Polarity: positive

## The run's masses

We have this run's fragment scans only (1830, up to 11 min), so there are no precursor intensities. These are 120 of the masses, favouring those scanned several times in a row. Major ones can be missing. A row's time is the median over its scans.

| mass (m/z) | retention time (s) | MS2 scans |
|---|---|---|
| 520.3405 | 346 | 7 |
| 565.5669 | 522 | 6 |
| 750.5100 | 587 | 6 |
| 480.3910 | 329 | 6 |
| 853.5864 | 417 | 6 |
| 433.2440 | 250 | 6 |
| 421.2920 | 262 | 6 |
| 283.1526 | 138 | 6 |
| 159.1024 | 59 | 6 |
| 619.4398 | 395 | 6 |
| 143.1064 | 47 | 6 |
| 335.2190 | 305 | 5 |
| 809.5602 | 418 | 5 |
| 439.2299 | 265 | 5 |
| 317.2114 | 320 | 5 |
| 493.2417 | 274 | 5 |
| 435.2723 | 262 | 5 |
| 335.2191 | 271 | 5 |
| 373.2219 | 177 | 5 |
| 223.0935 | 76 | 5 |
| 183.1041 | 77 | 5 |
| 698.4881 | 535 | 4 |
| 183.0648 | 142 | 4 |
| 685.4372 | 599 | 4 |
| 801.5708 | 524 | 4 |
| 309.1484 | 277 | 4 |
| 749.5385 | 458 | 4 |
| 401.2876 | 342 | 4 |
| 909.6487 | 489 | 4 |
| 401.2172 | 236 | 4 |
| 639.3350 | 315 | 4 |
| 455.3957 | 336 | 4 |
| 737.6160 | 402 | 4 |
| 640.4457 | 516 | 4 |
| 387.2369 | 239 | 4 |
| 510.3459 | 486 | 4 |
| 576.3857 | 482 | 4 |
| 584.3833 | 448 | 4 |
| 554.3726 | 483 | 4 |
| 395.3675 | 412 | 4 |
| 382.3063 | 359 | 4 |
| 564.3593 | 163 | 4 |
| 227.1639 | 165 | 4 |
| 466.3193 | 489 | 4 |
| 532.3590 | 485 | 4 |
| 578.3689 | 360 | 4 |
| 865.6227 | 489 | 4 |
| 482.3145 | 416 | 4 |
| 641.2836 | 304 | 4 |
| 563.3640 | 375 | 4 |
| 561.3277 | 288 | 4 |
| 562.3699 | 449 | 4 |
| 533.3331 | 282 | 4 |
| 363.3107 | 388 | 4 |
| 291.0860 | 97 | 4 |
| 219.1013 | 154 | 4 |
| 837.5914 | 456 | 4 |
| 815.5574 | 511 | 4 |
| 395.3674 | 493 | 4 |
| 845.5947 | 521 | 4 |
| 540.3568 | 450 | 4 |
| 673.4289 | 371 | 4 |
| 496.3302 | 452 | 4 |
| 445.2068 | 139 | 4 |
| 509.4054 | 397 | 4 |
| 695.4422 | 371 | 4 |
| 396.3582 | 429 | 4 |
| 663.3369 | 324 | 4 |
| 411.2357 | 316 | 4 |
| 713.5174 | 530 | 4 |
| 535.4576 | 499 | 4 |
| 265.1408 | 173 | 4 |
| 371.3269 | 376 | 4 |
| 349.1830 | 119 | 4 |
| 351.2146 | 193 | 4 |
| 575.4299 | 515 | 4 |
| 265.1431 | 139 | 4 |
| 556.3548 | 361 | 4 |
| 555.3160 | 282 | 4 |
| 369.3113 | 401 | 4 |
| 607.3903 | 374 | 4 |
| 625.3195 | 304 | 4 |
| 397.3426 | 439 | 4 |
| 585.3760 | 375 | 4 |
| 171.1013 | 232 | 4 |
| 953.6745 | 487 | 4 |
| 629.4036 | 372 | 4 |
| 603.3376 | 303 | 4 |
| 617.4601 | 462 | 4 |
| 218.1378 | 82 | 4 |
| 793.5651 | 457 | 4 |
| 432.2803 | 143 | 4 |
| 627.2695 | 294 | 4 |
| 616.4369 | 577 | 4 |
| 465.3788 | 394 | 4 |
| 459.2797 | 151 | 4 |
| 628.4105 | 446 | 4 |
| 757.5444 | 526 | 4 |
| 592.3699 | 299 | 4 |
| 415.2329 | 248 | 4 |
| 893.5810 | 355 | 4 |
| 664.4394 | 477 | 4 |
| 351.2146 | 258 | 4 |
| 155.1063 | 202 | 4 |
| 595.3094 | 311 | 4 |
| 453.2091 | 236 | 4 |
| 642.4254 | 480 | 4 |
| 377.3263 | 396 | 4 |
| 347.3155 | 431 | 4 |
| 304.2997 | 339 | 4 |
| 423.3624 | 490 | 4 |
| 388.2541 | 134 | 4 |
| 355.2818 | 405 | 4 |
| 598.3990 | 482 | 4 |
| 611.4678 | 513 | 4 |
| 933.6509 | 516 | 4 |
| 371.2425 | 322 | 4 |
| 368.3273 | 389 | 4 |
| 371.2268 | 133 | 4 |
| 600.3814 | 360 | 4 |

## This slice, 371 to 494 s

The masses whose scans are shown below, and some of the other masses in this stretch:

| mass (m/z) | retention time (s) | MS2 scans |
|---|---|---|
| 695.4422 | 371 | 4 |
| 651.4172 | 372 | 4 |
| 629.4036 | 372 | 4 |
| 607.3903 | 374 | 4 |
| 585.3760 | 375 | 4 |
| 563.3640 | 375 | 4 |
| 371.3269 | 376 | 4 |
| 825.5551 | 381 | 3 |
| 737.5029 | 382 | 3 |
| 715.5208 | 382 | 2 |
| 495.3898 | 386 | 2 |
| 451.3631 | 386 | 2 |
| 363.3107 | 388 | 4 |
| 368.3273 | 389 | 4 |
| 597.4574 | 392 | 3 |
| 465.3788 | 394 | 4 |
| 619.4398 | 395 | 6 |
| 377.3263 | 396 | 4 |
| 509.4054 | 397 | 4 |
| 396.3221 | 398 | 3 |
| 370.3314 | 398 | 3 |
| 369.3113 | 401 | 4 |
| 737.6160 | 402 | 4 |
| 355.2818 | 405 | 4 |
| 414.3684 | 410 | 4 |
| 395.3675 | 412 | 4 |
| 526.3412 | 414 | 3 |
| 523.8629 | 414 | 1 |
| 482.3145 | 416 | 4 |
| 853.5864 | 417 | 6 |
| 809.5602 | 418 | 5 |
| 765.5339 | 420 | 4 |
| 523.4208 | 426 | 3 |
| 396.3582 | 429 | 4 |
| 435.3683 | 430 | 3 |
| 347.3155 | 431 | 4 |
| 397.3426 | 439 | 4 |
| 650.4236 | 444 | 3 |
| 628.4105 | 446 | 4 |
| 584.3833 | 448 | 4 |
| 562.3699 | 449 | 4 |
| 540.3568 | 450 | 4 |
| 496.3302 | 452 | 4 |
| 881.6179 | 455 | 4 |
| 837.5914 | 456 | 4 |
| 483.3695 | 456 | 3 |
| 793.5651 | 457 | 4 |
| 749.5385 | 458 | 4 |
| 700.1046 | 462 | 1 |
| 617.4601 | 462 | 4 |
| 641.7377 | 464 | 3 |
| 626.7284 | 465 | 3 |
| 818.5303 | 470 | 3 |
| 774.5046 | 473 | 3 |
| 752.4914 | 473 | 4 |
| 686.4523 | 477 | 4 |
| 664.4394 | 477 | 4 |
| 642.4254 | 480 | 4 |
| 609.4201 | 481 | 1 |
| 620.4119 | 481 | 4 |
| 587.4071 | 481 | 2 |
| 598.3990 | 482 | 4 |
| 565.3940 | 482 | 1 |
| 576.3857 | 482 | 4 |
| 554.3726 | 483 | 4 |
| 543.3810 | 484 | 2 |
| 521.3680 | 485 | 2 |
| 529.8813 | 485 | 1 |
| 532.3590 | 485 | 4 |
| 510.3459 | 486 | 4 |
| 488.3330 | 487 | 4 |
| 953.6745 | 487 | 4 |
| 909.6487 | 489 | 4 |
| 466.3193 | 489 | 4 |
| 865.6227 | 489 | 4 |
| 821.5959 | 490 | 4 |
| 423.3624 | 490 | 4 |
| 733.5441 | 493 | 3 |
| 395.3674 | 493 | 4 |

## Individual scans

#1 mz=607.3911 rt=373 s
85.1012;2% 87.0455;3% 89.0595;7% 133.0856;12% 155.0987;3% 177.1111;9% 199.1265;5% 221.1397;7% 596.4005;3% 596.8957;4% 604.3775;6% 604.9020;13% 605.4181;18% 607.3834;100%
By mass alone: 133.0856 C6H13O3+, 89.0595 C4H9O2+, 85.1012 C6H13+. No formula scored well. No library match.

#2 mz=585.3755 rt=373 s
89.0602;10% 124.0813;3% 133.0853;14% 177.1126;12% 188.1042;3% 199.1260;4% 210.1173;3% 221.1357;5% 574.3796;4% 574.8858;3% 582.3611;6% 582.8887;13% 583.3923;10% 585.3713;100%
By mass alone: 89.0602 C4H9O2+. No formula scored well. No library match.

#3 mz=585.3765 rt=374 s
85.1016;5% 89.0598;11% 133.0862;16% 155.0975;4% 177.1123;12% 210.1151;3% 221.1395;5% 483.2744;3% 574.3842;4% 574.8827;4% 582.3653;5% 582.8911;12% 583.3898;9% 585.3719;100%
Best ion formula, uncertain: C33H54NaO7+. This scan alone may not settle the call.

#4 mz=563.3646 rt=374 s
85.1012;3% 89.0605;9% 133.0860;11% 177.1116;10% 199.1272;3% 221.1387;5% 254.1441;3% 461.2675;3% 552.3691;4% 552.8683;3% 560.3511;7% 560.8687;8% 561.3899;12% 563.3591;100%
By mass alone: 133.0860 C6H13O3+, 85.1012 C6H13+. No formula scored well. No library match.

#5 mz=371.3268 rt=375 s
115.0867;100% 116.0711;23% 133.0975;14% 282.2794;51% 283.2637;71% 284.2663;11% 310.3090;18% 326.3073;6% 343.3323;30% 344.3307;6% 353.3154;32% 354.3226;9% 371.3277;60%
Ion formula C21H43N2O3+; adduct and structure open.
Assigned peaks:
  371.3277: C21H43N2O3+ (precursor)
  353.3154: C21H41N2O2+
  343.3323: C20H43N2O2+
  310.3090: C20H40NO+
  283.2637: C18H35O2+
  282.2794: C18H36NO+
  133.0975: C5H13N2O2+
  116.0711: C5H10NO2+
  115.0867: C5H11N2O+

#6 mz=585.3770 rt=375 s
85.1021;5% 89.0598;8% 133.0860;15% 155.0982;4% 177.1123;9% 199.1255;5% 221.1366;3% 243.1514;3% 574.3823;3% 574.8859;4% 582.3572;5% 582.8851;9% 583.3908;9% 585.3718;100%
Best ion formula, uncertain: C33H54NaO7+. This scan alone may not settle the call.

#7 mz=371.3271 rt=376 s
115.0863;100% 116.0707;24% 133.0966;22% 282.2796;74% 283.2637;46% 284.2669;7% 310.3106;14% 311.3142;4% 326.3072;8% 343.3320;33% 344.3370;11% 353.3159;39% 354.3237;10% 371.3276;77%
Ion formula C21H43N2O3+; adduct and structure open.
Assigned peaks:
  371.3276: C21H43N2O3+ (precursor)
  353.3159: C21H41N2O2+
  343.3320: C20H43N2O2+
  310.3106: C20H40NO+
  283.2637: C18H35O2+
  282.2796: C18H36NO+
  133.0966: C5H13N2O2+
  116.0707: C5H10NO2+
  115.0863: C5H11N2O+

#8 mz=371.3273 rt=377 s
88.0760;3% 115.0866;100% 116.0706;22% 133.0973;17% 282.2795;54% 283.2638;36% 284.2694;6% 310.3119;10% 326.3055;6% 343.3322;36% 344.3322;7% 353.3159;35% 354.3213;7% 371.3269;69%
Ion formula C21H43N2O3+; adduct and structure open.
Assigned peaks:
  371.3269: C21H43N2O3+ (precursor)
  353.3159: C21H41N2O2+
  343.3322: C20H43N2O2+
  326.3055: C20H40NO2+
  283.2638: C18H35O2+
  282.2795: C18H36NO+
  133.0973: C5H13N2O2+
  116.0706: C5H10NO2+
  115.0866: C5H11N2O+

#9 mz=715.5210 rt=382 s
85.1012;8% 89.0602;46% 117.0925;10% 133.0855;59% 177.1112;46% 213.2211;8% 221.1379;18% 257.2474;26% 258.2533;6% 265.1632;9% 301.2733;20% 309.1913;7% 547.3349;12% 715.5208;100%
Likely formula C36H74O13 ([M+H]+, ion C36H75O13+).
Assigned peaks:
  715.5208: C36H75O13+ (precursor)
  309.1913: C14H29O7+
  301.2733: C18H37O3+
  265.1632: C12H25O6+
  257.2474: C16H33O2+
  221.1379: C10H21O5+
  213.2211: C14H29O+
  177.1112: C8H17O4+
  133.0855: C6H13O3+
  89.0602: C4H9O2+
  85.1012: C6H13+

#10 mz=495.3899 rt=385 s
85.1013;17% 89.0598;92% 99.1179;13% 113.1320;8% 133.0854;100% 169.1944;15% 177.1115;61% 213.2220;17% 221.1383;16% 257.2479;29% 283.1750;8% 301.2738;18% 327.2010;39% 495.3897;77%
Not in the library, but it fragments like Laureth-5 (CCCCCCCCCCCCOCCOCCOCCOCCOCCO) offset by +88.0524 = +C4H8O2. Likely C26H54O8, observed as [M+H]+. The scaffold is a hypothesis.
Assigned peaks:
  495.3897: C26H55O8+ (precursor)
  327.2010: C14H31O8+
  283.1750: C12H27O7+
  257.2479: C16H33O2+
  221.1383: C10H21O5+
  177.1115: C8H17O4+
  169.1944: C12H25+
  133.0854: C6H13O3+
  113.1320: C8H17+
  89.0598: C4H9O2+
  85.1013: C6H13+

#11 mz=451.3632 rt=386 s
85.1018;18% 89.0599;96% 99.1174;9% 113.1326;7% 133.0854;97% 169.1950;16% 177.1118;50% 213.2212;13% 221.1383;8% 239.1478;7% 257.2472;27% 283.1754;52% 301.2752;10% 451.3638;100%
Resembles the [M+H]+ spectrum of Laureth-5 (CCCCCCCCCCCCOCCOCCOCCOCCOCCO, m/z 407.3367); the precursor differs by +C2H4O. Likely C24H50O7, observed as [M+H]+. Treat the relationship as a lead only.
Assigned peaks:
  451.3638: C24H51O7+ (precursor)
  283.1754: C12H27O7+
  239.1478: C10H23O6+
  213.2212: C14H29O+
  169.1950: C12H25+
  113.1326: C8H17+
  99.1174: C7H15+
  85.1018: C6H13+

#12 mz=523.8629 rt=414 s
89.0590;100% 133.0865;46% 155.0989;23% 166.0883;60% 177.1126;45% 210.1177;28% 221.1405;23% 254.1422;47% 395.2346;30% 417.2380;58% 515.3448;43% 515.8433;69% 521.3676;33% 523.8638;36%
By mass alone: 89.0590 C4H9O2+. No formula scored well. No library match.

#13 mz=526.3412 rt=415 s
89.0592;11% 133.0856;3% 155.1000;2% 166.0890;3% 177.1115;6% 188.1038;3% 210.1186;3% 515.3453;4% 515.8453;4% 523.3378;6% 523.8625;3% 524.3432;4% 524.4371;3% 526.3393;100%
By mass alone: 133.0856 C6H13O3+, 89.0592 C4H9O2+. No formula scored well. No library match.

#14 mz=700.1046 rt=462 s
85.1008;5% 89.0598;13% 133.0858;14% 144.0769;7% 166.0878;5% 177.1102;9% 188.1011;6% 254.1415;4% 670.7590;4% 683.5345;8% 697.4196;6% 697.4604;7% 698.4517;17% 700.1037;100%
By mass alone: 133.0858 C6H13O3+, 89.0598 C4H9O2+, 85.1008 C6H13+. No formula scored well. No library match.

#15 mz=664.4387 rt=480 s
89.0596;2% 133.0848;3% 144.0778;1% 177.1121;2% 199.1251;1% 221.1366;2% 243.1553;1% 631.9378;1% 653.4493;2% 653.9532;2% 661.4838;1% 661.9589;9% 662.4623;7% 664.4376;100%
By mass alone: 89.0596 C4H9O2+. No formula scored well. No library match.

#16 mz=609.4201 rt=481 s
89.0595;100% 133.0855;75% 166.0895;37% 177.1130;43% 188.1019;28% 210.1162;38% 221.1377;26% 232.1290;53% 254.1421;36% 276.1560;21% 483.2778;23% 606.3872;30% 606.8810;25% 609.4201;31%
By mass alone: 133.0855 C6H13O3+, 89.0595 C4H9O2+. No formula scored well. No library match.

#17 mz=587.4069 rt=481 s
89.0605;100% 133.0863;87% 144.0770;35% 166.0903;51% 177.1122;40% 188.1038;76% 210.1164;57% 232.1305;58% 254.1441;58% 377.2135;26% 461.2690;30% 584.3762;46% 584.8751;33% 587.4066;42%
By mass alone: 133.0863 C6H13O3+. No formula scored well. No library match.

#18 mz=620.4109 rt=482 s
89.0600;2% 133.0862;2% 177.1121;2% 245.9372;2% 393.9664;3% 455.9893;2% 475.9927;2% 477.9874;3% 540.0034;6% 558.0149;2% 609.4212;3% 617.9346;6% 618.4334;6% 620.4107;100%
By mass alone: 133.0862 C6H13O3+, 89.0600 C4H9O2+. No formula scored well. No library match.

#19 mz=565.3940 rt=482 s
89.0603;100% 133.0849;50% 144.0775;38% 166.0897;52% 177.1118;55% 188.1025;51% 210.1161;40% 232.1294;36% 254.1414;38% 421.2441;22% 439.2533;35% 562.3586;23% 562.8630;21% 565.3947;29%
No formula scored well. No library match.

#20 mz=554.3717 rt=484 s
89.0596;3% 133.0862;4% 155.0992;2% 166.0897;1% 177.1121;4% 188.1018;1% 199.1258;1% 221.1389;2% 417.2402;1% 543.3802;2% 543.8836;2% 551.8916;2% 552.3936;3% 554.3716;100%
By mass alone: 133.0862 C6H13O3+, 89.0596 C4H9O2+. No formula scored well. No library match.

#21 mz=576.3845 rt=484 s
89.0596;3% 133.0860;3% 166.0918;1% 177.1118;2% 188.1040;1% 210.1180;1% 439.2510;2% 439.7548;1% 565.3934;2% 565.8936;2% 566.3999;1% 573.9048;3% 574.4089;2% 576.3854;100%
By mass alone: 133.0860 C6H13O3+, 89.0596 C4H9O2+. No formula scored well. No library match.

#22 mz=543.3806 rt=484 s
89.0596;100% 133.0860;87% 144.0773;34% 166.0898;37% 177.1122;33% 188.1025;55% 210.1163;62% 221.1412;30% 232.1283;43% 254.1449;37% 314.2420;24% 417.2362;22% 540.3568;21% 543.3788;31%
By mass alone: 133.0860 C6H13O3+, 89.0596 C4H9O2+. No formula scored well. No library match.

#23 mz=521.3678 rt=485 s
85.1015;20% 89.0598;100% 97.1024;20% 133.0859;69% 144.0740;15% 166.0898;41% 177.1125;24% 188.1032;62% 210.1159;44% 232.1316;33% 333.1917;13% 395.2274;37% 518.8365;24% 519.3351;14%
By mass alone: 133.0859 C6H13O3+, 89.0598 C4H9O2+, 85.1015 C6H13+. No formula scored well. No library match.

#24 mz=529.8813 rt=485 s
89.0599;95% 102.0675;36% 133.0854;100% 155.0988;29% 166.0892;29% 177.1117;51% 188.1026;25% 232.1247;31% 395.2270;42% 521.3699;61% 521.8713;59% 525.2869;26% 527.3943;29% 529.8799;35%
By mass alone: 89.0599 C4H9O2+. No formula scored well. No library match.

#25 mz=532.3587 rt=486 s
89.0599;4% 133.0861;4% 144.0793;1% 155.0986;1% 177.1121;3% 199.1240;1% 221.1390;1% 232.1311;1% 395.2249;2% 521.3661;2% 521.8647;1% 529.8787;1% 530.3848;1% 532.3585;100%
By mass alone: 133.0861 C6H13O3+, 89.0599 C4H9O2+. No formula scored well. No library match.

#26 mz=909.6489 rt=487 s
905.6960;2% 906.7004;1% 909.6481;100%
Best ion formula, uncertain: C46H94NaO15+. This ion alone may not settle the call.

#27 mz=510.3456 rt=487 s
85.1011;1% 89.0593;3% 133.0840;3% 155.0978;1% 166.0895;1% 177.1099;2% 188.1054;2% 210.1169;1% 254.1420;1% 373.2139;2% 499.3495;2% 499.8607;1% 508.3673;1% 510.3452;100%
Best ion formula, uncertain: C25H54NO5P2+. This scan alone may not settle the call.

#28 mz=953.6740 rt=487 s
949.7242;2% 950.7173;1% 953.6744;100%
Best ion formula, uncertain: C48H98NaO16+. This ion alone may not settle the call.

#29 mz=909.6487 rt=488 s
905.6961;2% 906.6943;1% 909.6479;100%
Best ion formula, uncertain: C46H94NaO15+. This ion alone may not settle the call.

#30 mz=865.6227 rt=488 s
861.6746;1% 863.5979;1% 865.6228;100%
Best ion formula, uncertain: C44H90NaO14+. This ion alone may not settle the call.

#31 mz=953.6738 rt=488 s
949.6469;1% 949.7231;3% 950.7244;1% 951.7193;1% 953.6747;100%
Ion formula C48H98NaO16+; adduct and structure open. This ion alone may not settle the call.

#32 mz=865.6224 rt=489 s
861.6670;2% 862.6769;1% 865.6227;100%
Best ion formula, uncertain: C44H90NaO14+. This ion alone may not settle the call.

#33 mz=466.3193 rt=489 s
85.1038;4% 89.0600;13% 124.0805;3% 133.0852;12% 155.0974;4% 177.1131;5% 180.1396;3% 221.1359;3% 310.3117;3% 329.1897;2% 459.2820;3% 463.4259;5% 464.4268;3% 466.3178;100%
By mass alone: 89.0600 C4H9O2+. No formula scored well. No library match.

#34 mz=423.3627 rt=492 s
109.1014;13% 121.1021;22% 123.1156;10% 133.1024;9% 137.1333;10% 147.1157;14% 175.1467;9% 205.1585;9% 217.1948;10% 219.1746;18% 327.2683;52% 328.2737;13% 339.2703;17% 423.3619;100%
Likely formula C30H46O ([M+H]+, ion C30H47O+).
Assigned peaks:
  423.3619: C30H47O+ (precursor)
  327.2683: C23H35O+
  219.1746: C15H23O+
  217.1948: C16H25+
  205.1585: C14H21O+
  147.1157: C11H15+
  109.1014: C8H13+

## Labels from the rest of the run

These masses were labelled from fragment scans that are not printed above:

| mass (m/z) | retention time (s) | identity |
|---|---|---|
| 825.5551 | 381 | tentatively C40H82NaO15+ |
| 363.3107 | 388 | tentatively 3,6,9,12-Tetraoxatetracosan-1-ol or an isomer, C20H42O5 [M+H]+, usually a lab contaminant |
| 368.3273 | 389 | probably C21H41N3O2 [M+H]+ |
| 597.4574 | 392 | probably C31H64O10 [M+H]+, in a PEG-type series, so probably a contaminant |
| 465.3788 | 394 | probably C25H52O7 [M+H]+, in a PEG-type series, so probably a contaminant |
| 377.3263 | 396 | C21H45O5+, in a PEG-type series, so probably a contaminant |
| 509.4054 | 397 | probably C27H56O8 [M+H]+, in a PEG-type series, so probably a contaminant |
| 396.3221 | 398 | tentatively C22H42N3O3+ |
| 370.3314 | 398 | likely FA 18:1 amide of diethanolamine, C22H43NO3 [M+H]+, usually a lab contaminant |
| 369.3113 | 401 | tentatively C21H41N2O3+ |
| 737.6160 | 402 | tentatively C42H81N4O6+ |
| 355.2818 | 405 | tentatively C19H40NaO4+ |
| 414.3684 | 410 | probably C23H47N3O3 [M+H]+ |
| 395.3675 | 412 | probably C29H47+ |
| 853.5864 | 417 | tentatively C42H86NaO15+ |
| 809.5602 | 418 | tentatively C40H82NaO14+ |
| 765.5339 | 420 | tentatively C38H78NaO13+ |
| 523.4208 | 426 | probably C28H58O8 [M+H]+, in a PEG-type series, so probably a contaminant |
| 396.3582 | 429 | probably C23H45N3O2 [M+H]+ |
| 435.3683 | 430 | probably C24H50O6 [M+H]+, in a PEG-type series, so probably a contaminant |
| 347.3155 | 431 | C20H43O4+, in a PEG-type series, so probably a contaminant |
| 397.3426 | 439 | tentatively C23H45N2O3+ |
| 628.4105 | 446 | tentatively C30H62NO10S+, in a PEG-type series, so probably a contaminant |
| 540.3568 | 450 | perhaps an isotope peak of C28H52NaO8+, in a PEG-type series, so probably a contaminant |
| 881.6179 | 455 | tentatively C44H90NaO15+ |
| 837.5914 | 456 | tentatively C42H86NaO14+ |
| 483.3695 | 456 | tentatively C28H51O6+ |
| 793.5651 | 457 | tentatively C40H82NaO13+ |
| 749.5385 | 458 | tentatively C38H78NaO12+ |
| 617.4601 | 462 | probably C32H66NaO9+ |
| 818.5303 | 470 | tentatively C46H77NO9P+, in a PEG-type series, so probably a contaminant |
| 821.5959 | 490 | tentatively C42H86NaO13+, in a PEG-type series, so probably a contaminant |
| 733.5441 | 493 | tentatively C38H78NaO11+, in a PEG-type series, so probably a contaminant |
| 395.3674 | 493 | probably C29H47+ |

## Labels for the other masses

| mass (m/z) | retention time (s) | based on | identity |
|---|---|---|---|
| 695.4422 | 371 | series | likely a PEG-type polymer or detergent, in a series with steps of C2H4O |
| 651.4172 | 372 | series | likely a PEG-type polymer or detergent, in a series with steps of C2H4O |
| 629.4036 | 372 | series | likely a PEG-type polymer or detergent, in a series with steps of C2H4O |
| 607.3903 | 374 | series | likely a PEG-type polymer or detergent, in a series with steps of C2H4O |
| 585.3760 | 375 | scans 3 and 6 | tentatively C33H54NaO7+, in a PEG-type series, so probably a contaminant |
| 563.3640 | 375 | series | likely a PEG-type polymer or detergent, in a series with steps of C2H4O |
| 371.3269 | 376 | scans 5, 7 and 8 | C21H43N2O3+ |
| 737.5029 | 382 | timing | probably [M+Na]+ of the molecule that gives 715.5208 (C36H74O13), in a PEG-type series, so probably a contaminant |
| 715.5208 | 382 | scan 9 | probably C36H74O13 [M+H]+, in a PEG-type series, so probably a contaminant |
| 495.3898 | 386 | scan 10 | probably C26H54O8 [M+H]+, in a PEG-type series, so probably a contaminant |
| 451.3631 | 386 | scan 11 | probably C24H50O7 [M+H]+, in a PEG-type series, so probably a contaminant |
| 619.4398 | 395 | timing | probably [M+Na]+ of the molecule that gives 597.4574 (C31H64O10), in a PEG-type series, so probably a contaminant |
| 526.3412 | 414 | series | likely a PEG-type polymer or detergent, in a series with steps of C2H4O |
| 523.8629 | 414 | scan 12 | unknown |
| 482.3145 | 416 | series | likely a PEG-type polymer or detergent, in a series with steps of C2H4O |
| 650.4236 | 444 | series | likely a PEG-type polymer or detergent, in a series with steps of C2H4O |
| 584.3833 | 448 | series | likely a PEG-type polymer or detergent, in a series with steps of C2H4O |
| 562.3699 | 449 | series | likely a PEG-type polymer or detergent, in a series with steps of C2H4O |
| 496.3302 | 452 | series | likely a PEG-type polymer or detergent, in a series with steps of C2H4O |
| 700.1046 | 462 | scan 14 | unknown |
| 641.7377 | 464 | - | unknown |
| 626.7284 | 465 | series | likely a PEG-type polymer or detergent, in a series with steps of C2H4O |
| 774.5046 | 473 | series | likely a PEG-type polymer or detergent, in a series with steps of C2H4O |
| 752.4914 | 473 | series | likely a PEG-type polymer or detergent, in a series with steps of C2H4O |
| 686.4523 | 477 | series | likely a PEG-type polymer or detergent, in a series with steps of C2H4O |
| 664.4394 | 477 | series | likely a PEG-type polymer or detergent, in a series with steps of C2H4O |
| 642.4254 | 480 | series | likely a PEG-type polymer or detergent, in a series with steps of C2H4O |
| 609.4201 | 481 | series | likely a PEG-type polymer or detergent, in a series with steps of C2H4O |
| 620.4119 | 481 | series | likely a PEG-type polymer or detergent, in a series with steps of C2H4O |
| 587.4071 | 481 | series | likely a PEG-type polymer or detergent, in a series with steps of C2H4O |
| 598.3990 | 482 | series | likely a PEG-type polymer or detergent, in a series with steps of C2H4O |
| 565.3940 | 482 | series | likely a PEG-type polymer or detergent, in a series with steps of C2H4O |
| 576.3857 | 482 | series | likely a PEG-type polymer or detergent, in a series with steps of C2H4O |
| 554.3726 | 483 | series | likely a PEG-type polymer or detergent, in a series with steps of C2H4O |
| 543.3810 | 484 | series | likely a PEG-type polymer or detergent, in a series with steps of C2H4O |
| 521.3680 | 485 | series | likely a PEG-type polymer or detergent, in a series with steps of C2H4O |
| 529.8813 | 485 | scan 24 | unknown |
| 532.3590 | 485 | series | likely a PEG-type polymer or detergent, in a series with steps of C2H4O |
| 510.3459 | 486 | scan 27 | tentatively C25H54NO5P2+, in a PEG-type series, so probably a contaminant |
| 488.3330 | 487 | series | likely a PEG-type polymer or detergent, in a series with steps of C2H4O |
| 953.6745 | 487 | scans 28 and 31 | tentatively C48H98NaO16+, in a PEG-type series, so probably a contaminant |
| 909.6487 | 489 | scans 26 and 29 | tentatively C46H94NaO15+, in a PEG-type series, so probably a contaminant |
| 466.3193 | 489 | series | likely a PEG-type polymer or detergent, in a series with steps of C2H4O |
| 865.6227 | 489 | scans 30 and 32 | tentatively C44H90NaO14+, in a PEG-type series, so probably a contaminant |
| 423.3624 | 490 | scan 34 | probably C30H46O [M+H]+ |

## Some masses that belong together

- At 382 s, 2 masses probably come from one molecule, C36H74O13, in a PEG-type series, so probably a contaminant: 715.5208 [M+H]+ and 737.5029 [M+Na]+.
- At 392 s, 2 masses probably come from one molecule, C31H64O10, in a PEG-type series, so probably a contaminant: 597.4574 [M+H]+ and 619.4398 [M+Na]+.